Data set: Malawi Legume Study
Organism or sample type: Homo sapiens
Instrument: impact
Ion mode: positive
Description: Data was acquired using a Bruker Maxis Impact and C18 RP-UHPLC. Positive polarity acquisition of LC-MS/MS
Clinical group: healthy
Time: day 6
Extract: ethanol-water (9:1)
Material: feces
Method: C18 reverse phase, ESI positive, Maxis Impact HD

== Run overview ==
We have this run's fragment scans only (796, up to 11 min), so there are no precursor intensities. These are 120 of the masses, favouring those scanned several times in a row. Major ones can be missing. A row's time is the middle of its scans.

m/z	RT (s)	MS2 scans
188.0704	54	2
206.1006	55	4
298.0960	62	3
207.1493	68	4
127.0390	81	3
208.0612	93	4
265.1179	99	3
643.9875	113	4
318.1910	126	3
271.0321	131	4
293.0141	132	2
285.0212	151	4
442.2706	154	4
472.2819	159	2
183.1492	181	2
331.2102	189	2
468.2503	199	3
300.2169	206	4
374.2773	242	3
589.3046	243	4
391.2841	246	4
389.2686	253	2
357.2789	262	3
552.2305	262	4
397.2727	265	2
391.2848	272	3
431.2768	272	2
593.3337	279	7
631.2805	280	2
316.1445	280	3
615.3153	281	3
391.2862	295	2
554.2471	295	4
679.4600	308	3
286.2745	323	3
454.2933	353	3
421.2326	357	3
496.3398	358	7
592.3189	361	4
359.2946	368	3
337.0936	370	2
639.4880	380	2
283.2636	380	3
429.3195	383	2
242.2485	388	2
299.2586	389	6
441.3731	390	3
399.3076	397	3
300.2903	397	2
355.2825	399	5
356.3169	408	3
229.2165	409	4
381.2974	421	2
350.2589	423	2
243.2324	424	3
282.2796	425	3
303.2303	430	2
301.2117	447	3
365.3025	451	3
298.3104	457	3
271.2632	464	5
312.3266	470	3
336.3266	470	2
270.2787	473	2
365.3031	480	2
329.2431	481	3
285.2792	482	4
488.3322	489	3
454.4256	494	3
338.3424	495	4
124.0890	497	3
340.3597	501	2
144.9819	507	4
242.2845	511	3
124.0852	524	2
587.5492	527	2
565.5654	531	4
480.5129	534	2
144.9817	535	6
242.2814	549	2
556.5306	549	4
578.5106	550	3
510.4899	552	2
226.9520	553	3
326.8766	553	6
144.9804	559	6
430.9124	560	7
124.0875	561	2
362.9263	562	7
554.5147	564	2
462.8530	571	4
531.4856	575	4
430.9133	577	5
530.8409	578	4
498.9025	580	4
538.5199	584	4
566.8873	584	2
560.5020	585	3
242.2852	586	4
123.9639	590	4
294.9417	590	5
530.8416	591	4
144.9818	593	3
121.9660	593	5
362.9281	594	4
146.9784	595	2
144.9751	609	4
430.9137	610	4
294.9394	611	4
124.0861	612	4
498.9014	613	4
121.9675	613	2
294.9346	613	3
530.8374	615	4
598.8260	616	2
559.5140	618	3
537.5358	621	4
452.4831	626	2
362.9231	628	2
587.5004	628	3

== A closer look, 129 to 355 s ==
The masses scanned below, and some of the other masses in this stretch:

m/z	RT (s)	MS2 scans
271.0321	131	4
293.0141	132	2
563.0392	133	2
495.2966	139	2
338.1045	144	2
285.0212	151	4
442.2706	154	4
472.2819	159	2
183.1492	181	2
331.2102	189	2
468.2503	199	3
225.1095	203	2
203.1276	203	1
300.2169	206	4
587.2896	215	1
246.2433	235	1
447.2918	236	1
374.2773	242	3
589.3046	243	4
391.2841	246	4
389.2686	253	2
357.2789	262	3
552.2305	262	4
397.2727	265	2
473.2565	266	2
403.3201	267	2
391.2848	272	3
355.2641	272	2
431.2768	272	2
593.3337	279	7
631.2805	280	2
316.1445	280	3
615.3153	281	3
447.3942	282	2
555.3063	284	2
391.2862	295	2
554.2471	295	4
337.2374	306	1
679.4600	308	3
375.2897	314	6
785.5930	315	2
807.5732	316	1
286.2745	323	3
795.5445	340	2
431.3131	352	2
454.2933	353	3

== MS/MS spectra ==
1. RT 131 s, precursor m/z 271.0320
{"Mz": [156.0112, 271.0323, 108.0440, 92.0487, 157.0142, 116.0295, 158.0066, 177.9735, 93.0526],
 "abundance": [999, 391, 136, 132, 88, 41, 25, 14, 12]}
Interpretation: [M+H]+, C9H10N4O2S2, c1cc(S(=O)(=O)Nc2nnc(C)s2)ccc1N, sulfamethizole [level 2]. Class: Benzene and substituted derivatives.
Annotated peaks: 92.0487: C6H6N+; 108.0440: C6H6NO+; 156.0112: C6H6NO2S+; 271.0323: C9H11N4O2S2+ (precursor)

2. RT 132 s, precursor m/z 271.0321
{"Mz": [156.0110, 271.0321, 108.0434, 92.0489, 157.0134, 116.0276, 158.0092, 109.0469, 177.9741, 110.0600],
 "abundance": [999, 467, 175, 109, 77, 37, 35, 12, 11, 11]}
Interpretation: [M+H]+ of sulfamethizole (C9H10N4O2S2); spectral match. Cc1nnc(NS(=O)(=O)c2ccc(N)cc2)s1. Belongs to Benzene and substituted derivatives.
Annotated peaks: 92.0489: C6H6N+; 116.0276: C3H6N3S+; 156.0110: C6H6NO2S+; 158.0092: C6H8NS2+; 271.0321: C9H11N4O2S2+ (precursor)

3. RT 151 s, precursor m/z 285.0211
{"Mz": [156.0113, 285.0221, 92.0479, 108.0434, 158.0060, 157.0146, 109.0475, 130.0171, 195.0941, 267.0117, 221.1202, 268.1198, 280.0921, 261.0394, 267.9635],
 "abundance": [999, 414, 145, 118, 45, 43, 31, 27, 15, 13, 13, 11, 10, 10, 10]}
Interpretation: C10H9ClN4O2S, seen as [M+H]+; assigned to Sulfachloropyridazine, Nc1ccc(S(=O)(=O)Nc2ccc(Cl)nn2)cc1. Likely class: Benzene and substituted derivatives.
Possible structures for C10H9ClN4O2S [M+H]+ (probability): Sulfachloropyridazine, Nc1ccc(S(=O)(=O)Nc2ccc(Cl)nn2)cc1 0.91; Sulfaclozine, Nc1ccc(S(=O)(=O)Nc2cncc(Cl)n2)cc1 0.04; something else 0.05
Annotated peaks: 156.0113: C6H6NO2S+; 285.0221: C10H10ClN4O2S+ (precursor)

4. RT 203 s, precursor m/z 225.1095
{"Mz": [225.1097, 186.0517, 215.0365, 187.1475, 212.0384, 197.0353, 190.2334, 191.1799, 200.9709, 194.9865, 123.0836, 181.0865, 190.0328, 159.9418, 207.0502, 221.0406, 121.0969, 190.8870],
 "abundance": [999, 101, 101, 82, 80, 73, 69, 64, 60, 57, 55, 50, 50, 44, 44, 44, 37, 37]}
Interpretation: Ion formula C10H18NaO4+; adduct and structure open. This ion alone may not settle the call.

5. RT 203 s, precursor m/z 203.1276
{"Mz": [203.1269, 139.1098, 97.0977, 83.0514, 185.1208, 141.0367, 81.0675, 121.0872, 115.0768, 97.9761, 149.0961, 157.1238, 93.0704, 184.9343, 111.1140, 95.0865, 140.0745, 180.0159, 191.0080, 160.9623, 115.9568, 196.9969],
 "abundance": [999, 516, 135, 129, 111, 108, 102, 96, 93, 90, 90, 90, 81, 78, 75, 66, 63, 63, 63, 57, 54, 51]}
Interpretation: Ion C10H19O4+, likely [M+H]+ of C10H18O4; structure open.

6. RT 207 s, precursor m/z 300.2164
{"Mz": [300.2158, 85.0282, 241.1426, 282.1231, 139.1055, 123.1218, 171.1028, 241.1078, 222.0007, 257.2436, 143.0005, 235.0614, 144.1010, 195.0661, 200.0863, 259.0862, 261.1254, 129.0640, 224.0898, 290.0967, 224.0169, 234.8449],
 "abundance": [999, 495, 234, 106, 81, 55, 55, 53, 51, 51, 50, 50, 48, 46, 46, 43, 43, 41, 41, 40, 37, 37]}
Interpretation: Fragments are those of a acylcarnitine. Mass fits CAR 9:1, C16H29NO4, as [M+H]+.
Annotated peaks: 85.0282: C4H5O2+; 144.1010: C7H14NO2+; 171.1028: C9H15O3+; 241.1426: C13H21O4+ loss of C3H9N; 300.2158: C16H30NO4+ (precursor)

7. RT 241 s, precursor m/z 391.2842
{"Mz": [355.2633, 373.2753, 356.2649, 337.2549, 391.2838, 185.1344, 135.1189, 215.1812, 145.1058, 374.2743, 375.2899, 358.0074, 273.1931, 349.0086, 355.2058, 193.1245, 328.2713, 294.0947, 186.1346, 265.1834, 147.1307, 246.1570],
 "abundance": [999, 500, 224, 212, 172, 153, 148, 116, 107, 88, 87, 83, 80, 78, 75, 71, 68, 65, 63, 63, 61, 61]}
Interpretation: Ion formula C24H39O4+; adduct and structure open. Likely class: Steroids and steroid derivatives.
Possible structures for C24H38O4 [M+H]+ (probability): 3a,7k-chenodeoxy-cholic-acid, CC(CCC(=O)O)C1CCC2C3C(=O)CC4CC(O)CCC4(C)C3CCC12C 0.10; 3beta-Hydroxy-11-oxo-5beta-cholan-24-oic Acid, CC(CCC(=O)O)C1CCC2C3CCC4CC(O)CCC4(C)C3C(=O)CC12C 0.04; something else 0.86
Annotated peaks: 215.1812: C16H23+; 337.2549: C24H33O+ loss of 3 H2O; 355.2633: C24H35O2+ loss of 2 H2O; 373.2753: C24H37O3+ loss of H2O; 391.2838: C24H39O4+ (precursor)

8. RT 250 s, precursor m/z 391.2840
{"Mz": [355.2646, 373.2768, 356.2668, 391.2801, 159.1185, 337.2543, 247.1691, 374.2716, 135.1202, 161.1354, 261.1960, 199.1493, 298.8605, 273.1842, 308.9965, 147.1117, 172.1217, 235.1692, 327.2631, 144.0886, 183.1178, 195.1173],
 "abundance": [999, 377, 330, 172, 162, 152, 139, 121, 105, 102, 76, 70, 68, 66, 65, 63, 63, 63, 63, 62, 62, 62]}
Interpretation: Ion formula C24H39O4+; adduct and structure open. Likely class: Steroids and steroid derivatives.
Annotated peaks: 183.1178: C14H15+; 195.1173: C15H15+; 199.1493: C15H19+; 235.1692: C15H23O2+; 247.1691: C16H23O2+; 273.1842: C18H25O2+; 337.2543: C24H33O+ loss of 3 H2O; 355.2646: C24H35O2+ loss of 2 H2O; 373.2768: C24H37O3+ loss of H2O; 391.2801: C24H39O4+ (precursor)

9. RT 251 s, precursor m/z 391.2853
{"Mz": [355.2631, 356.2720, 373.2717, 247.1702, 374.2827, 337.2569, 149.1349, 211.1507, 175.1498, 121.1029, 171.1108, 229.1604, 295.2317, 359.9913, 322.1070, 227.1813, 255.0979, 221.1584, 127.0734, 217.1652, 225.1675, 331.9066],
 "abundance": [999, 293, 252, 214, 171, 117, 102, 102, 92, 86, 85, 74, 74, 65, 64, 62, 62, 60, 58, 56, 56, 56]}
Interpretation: Ion formula C24H39O4+; adduct and structure open. Likely class: Steroids and steroid derivatives.
Possible structures for C24H38O4 [M+H]+ (probability): 3a,7k-chenodeoxy-cholic-acid, CC(CCC(=O)O)C1CCC2C3C(=O)CC4CC(O)CCC4(C)C3CCC12C 0.07; 3beta-Hydroxy-11-oxo-5beta-cholan-24-oic Acid, CC(CCC(=O)O)C1CCC2C3CCC4CC(O)CCC4(C)C3C(=O)CC12C 0.03; something else 0.90
Annotated peaks: 227.1813: C17H23+; 229.1604: C16H21O+; 247.1702: C16H23O2+; 355.2631: C24H35O2+ loss of 2 H2O; 373.2717: C24H37O3+ loss of H2O

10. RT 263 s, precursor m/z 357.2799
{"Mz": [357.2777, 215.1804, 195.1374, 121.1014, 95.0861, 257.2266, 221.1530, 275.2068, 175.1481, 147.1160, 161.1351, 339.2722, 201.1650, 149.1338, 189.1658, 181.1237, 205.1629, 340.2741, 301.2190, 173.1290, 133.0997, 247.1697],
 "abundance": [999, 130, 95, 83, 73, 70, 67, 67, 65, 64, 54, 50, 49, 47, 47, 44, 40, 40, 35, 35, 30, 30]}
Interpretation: Ion formula C24H37O2+; adduct and structure open. Likely class: Steroids and steroid derivatives.
Annotated peaks: 95.0861: C7H11+; 121.1014: C9H13+; 147.1160: C11H15+; 149.1338: C11H17+; 175.1481: C13H19+; 181.1237: C11H17O2+; 195.1374: C12H19O2+; 201.1650: C15H21+; 215.1804: C16H23+; 221.1530: C14H21O2+; 247.1697: C16H23O2+; 257.2266: C19H29+; 357.2777: C24H37O2+ (precursor)

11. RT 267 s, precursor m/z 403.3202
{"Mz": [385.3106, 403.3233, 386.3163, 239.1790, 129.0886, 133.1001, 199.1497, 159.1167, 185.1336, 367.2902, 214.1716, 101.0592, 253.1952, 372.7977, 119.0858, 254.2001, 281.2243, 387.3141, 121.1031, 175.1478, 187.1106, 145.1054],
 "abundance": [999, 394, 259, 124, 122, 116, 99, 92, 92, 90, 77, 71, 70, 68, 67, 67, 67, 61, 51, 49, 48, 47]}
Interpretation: Ion formula C26H43O3+; adduct and structure open.
Annotated peaks: 101.0592: C5H9O2+; 119.0858: C9H11+; 133.1001: C10H13+; 159.1167: C12H15+; 175.1478: C13H19+; 185.1336: C14H17+; 187.1106: C13H15O+; 199.1497: C15H19+; 385.3106: C26H41O2+ loss of H2O; 403.3233: C26H43O3+ (precursor)

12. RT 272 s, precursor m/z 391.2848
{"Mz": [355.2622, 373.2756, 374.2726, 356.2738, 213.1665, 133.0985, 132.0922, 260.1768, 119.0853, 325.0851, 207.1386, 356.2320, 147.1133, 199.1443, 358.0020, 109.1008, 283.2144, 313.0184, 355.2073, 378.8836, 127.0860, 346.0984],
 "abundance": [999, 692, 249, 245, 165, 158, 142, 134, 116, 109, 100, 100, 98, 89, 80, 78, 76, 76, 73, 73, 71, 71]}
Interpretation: Ion formula C24H39O4+; adduct and structure open. Likely class: Steroids and steroid derivatives.
Annotated peaks: 109.1008: C8H13+; 119.0853: C9H11+; 207.1386: C13H19O2+; 355.2622: C24H35O2+ loss of 2 H2O; 373.2756: C24H37O3+ loss of H2O

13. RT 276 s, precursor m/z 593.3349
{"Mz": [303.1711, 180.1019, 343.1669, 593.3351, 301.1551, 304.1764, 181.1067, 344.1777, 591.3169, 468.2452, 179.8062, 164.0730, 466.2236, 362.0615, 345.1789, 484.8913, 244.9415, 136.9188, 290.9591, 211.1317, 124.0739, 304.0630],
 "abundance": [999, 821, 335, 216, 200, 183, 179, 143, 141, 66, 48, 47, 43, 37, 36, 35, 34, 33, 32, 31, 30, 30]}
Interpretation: Ion C33H45N4O6+, likely [M+H]+ of C33H44N4O6; structure open. Likely class: Tetrapyrroles and derivatives.
Possible structures for C33H44N4O6 [M+H]+ (probability): Urobilinogen, CCC1=C(C)C(Cc2[nH]c(Cc3[nH]c(CC4NC(=O)C(C)=C4CC)c(C)c3CCC(=O)O)c(CCC(=O)O)c2C)NC1=O 0.47; CCC1=C(C)C(Cc2[nH]c(Cc3[nH]c(CC4NC(=O)C(CC)=C4C)c(C)c3CCC(=O)O)c(CCC(=O)O)c2C)NC1=O 0.14; something else 0.39
Annotated peaks: 180.1019: C10H14NO2+; 301.1551: C17H21N2O3+; 303.1711: C17H23N2O3+; 344.1777: C22H22N3O+; 466.2236: C27H32NO6+; 593.3351: C33H45N4O6+ (precursor)

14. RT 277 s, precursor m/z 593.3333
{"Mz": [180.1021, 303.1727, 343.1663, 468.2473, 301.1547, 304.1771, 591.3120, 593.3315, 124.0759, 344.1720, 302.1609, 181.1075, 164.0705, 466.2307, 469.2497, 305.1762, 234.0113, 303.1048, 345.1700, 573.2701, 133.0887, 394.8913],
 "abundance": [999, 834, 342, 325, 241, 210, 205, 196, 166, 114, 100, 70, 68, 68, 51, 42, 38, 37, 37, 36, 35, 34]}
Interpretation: Ion C33H45N4O6+, likely [M+H]+ of C33H44N4O6; structure open. Likely class: Tetrapyrroles and derivatives.
Possible structures for C33H44N4O6 [M+H]+ (probability): Urobilinogen, CCC1=C(C)C(Cc2[nH]c(Cc3[nH]c(CC4NC(=O)C(C)=C4CC)c(C)c3CCC(=O)O)c(CCC(=O)O)c2C)NC1=O 0.47; CCC1=C(C)C(Cc2[nH]c(Cc3[nH]c(CC4NC(=O)C(CC)=C4C)c(C)c3CCC(=O)O)c(CCC(=O)O)c2C)NC1=O 0.14; something else 0.39
Annotated peaks: 124.0759: C7H10NO+; 164.0705: C9H10NO2+; 180.1021: C10H14NO2+; 301.1547: C17H21N2O3+; 343.1663: C19H23N2O4+; 466.2307: C26H32N3O5+; 468.2473: C26H34N3O5+; 593.3315: C33H45N4O6+ (precursor)

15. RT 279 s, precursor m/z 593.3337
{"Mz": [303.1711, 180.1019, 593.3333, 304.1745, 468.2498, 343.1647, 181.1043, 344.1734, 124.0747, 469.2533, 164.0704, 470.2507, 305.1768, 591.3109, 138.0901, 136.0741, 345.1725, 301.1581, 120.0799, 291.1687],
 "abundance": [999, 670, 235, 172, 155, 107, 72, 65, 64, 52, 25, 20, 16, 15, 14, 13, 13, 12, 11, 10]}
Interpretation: Ion C33H45N4O6+, likely [M+H]+ of C33H44N4O6; structure open. Likely class: Tetrapyrroles and derivatives.
Possible structures for C33H44N4O6 [M+H]+ (probability): Urobilinogen, CCC1=C(C)C(Cc2[nH]c(Cc3[nH]c(CC4NC(=O)C(C)=C4CC)c(C)c3CCC(=O)O)c(CCC(=O)O)c2C)NC1=O 0.47; CCC1=C(C)C(Cc2[nH]c(Cc3[nH]c(CC4NC(=O)C(CC)=C4C)c(C)c3CCC(=O)O)c(CCC(=O)O)c2C)NC1=O 0.14; something else 0.39
Annotated peaks: 180.1019: C10H14NO2+; 303.1711: C17H23N2O3+; 343.1647: C19H23N2O4+; 593.3333: C33H45N4O6+ (precursor)

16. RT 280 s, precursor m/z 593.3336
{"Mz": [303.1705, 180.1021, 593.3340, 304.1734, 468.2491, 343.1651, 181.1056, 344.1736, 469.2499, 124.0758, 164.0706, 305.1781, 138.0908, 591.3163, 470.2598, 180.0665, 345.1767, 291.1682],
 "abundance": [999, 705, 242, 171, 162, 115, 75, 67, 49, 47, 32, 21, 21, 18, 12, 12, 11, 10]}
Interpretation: Ion C33H45N4O6+, likely [M+H]+ of C33H44N4O6; structure open. Likely class: Tetrapyrroles and derivatives.
Possible structures for C33H44N4O6 [M+H]+ (probability): Urobilinogen, CCC1=C(C)C(Cc2[nH]c(Cc3[nH]c(CC4NC(=O)C(C)=C4CC)c(C)c3CCC(=O)O)c(CCC(=O)O)c2C)NC1=O 0.47; CCC1=C(C)C(Cc2[nH]c(Cc3[nH]c(CC4NC(=O)C(CC)=C4C)c(C)c3CCC(=O)O)c(CCC(=O)O)c2C)NC1=O 0.14; something else 0.39
Annotated peaks: 124.0758: C7H10NO+; 180.1021: C10H14NO2+; 303.1705: C17H23N2O3+; 343.1651: C19H23N2O4+; 468.2491: C26H34N3O5+; 593.3340: C33H45N4O6+ (precursor)

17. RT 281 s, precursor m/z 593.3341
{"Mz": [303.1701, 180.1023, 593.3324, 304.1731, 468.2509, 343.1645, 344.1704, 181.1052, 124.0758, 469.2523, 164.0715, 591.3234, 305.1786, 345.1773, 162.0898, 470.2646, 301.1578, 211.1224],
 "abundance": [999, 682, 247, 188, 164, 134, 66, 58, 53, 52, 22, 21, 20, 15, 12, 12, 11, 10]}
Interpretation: Ion C33H45N4O6+, likely [M+H]+ of C33H44N4O6; structure open. Likely class: Tetrapyrroles and derivatives.
Possible structures for C33H44N4O6 [M+H]+ (probability): Urobilinogen, CCC1=C(C)C(Cc2[nH]c(Cc3[nH]c(CC4NC(=O)C(C)=C4CC)c(C)c3CCC(=O)O)c(CCC(=O)O)c2C)NC1=O 0.47; CCC1=C(C)C(Cc2[nH]c(Cc3[nH]c(CC4NC(=O)C(CC)=C4C)c(C)c3CCC(=O)O)c(CCC(=O)O)c2C)NC1=O 0.14; something else 0.39
Annotated peaks: 124.0758: C7H10NO+; 180.1023: C10H14NO2+; 303.1701: C17H23N2O3+; 343.1645: C19H23N2O4+; 593.3324: C33H45N4O6+ (precursor)

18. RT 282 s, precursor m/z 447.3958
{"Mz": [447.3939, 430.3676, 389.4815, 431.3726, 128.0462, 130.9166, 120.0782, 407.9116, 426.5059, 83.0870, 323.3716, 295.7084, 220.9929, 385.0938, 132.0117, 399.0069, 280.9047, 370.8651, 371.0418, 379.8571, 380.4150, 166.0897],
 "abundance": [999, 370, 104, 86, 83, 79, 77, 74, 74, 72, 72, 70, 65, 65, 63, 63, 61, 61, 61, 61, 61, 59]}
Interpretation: Neutral losses: NH3 to 430.3676. Formula candidates: C28H51N2O2+ 0.22.

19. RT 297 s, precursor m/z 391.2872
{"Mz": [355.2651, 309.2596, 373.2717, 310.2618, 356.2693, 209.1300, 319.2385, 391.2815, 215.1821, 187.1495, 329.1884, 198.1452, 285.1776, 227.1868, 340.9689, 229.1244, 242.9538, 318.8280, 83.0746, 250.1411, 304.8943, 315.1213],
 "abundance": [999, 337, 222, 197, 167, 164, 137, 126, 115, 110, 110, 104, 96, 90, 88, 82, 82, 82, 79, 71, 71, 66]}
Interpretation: Ion formula C24H39O4+; adduct and structure open. Likely class: Steroids and steroid derivatives.
Annotated peaks: 187.1495: C14H19+; 309.2596: C23H33+; 355.2651: C24H35O2+ loss of 2 H2O; 373.2717: C24H37O3+ loss of H2O; 391.2815: C24H39O4+ (precursor)

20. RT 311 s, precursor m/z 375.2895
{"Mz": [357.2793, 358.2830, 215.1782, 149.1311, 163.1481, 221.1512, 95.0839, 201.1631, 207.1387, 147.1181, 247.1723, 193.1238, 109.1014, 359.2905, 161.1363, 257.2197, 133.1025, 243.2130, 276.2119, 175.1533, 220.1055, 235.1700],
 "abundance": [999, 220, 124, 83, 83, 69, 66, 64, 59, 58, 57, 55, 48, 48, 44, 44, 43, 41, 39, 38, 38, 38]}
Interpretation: Ion formula C24H39O3+; adduct and structure open. Likely class: Steroids and steroid derivatives.
Annotated peaks: 109.1014: C8H13+; 133.1025: C10H13+; 147.1181: C11H15+; 163.1481: C12H19+; 193.1238: C12H17O2+; 201.1631: C15H21+; 207.1387: C13H19O2+; 215.1782: C16H23+; 357.2793: C24H37O2+ loss of H2O

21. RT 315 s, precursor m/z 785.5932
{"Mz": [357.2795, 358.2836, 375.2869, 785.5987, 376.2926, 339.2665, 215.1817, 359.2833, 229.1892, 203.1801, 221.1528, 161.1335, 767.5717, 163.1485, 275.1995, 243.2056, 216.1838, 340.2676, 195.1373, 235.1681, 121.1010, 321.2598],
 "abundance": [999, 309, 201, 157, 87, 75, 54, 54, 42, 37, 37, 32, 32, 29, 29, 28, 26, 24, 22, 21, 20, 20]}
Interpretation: Ion formula C48H81O8+; adduct and structure open. Likely class: Steroids and steroid derivatives.
Annotated peaks: 339.2665: C24H35O+; 357.2795: C24H37O2+; 375.2869: C24H39O3+; 785.5987: C48H81O8+ (precursor)

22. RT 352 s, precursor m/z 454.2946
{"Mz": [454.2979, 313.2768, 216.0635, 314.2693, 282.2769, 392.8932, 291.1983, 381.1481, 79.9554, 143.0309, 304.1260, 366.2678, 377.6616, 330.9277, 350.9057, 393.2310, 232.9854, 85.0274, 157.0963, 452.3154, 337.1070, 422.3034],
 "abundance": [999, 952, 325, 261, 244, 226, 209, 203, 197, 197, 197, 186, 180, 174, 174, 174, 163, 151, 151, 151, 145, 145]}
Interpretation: Level 3: LPE 16:0 | C21H44NO7P | [M+H]+.
Annotated peaks: 85.0274: C4H5O2+; 216.0635: C5H15NO6P+; 314.2693: C18H36NO3+; 454.2979: C21H45NO7P+ (precursor)

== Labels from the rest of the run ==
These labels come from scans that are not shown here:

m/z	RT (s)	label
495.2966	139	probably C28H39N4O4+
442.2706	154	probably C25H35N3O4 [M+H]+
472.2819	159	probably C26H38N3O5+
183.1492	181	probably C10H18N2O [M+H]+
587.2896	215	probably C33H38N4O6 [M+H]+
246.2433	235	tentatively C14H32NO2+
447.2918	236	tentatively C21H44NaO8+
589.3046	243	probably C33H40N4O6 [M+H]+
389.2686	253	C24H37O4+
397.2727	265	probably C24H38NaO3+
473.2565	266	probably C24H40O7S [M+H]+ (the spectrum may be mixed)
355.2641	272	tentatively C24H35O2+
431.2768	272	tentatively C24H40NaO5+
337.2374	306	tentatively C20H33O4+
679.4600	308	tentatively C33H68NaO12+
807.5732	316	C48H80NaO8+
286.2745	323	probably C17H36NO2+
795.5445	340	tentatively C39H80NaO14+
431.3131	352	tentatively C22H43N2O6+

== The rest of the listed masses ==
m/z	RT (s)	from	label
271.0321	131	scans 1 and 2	putatively sulfamethizole, C9H10N4O2S2 [M+H]+, often an added standard
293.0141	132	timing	probably [M+Na]+ of the molecule that gives 271.0321 (putatively sulfamethizole), often an added standard
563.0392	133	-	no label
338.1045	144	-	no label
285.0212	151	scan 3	Sulfachloropyridazine, C10H9ClN4O2S [M+H]+, often an added standard
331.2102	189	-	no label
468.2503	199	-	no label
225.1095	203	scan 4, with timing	probably [M+Na]+ of the molecule that gives 203.1276 (C10H18O4)
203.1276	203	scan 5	probably C10H18O4 [M+H]+
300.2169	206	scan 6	CAR 9:1, C16H29NO4 [M+H]+
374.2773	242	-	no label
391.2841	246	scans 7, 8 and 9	C24H39O4+
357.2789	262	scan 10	C24H37O2+
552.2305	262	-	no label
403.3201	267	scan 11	C26H43O3+
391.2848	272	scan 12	C24H39O4+
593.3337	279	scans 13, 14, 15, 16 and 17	probably C33H44N4O6 [M+H]+
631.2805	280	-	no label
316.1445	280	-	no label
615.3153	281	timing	probably [M+Na]+ of the molecule that gives 593.3337 (C33H44N4O6)
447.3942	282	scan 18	no label
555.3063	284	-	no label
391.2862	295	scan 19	C24H39O4+
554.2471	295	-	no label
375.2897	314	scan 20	C24H39O3+
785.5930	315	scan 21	C48H81O8+
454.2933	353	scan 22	LPE 16:0, C21H44NO7P [M+H]+

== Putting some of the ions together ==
- At 131 s, 2 masses probably come from one molecule, putatively sulfamethizole (C9H10N4O2S2), often an added standard: 271.0321 [M+H]+ and 293.0141 [M+Na]+.
- At 203 s, 2 masses probably come from one molecule, C10H18O4: 203.1276 [M+H]+ and 225.1095 [M+Na]+.
- At 279 s, 2 masses probably come from one molecule, C33H44N4O6: 593.3337 [M+H]+ and 615.3153 [M+Na]+.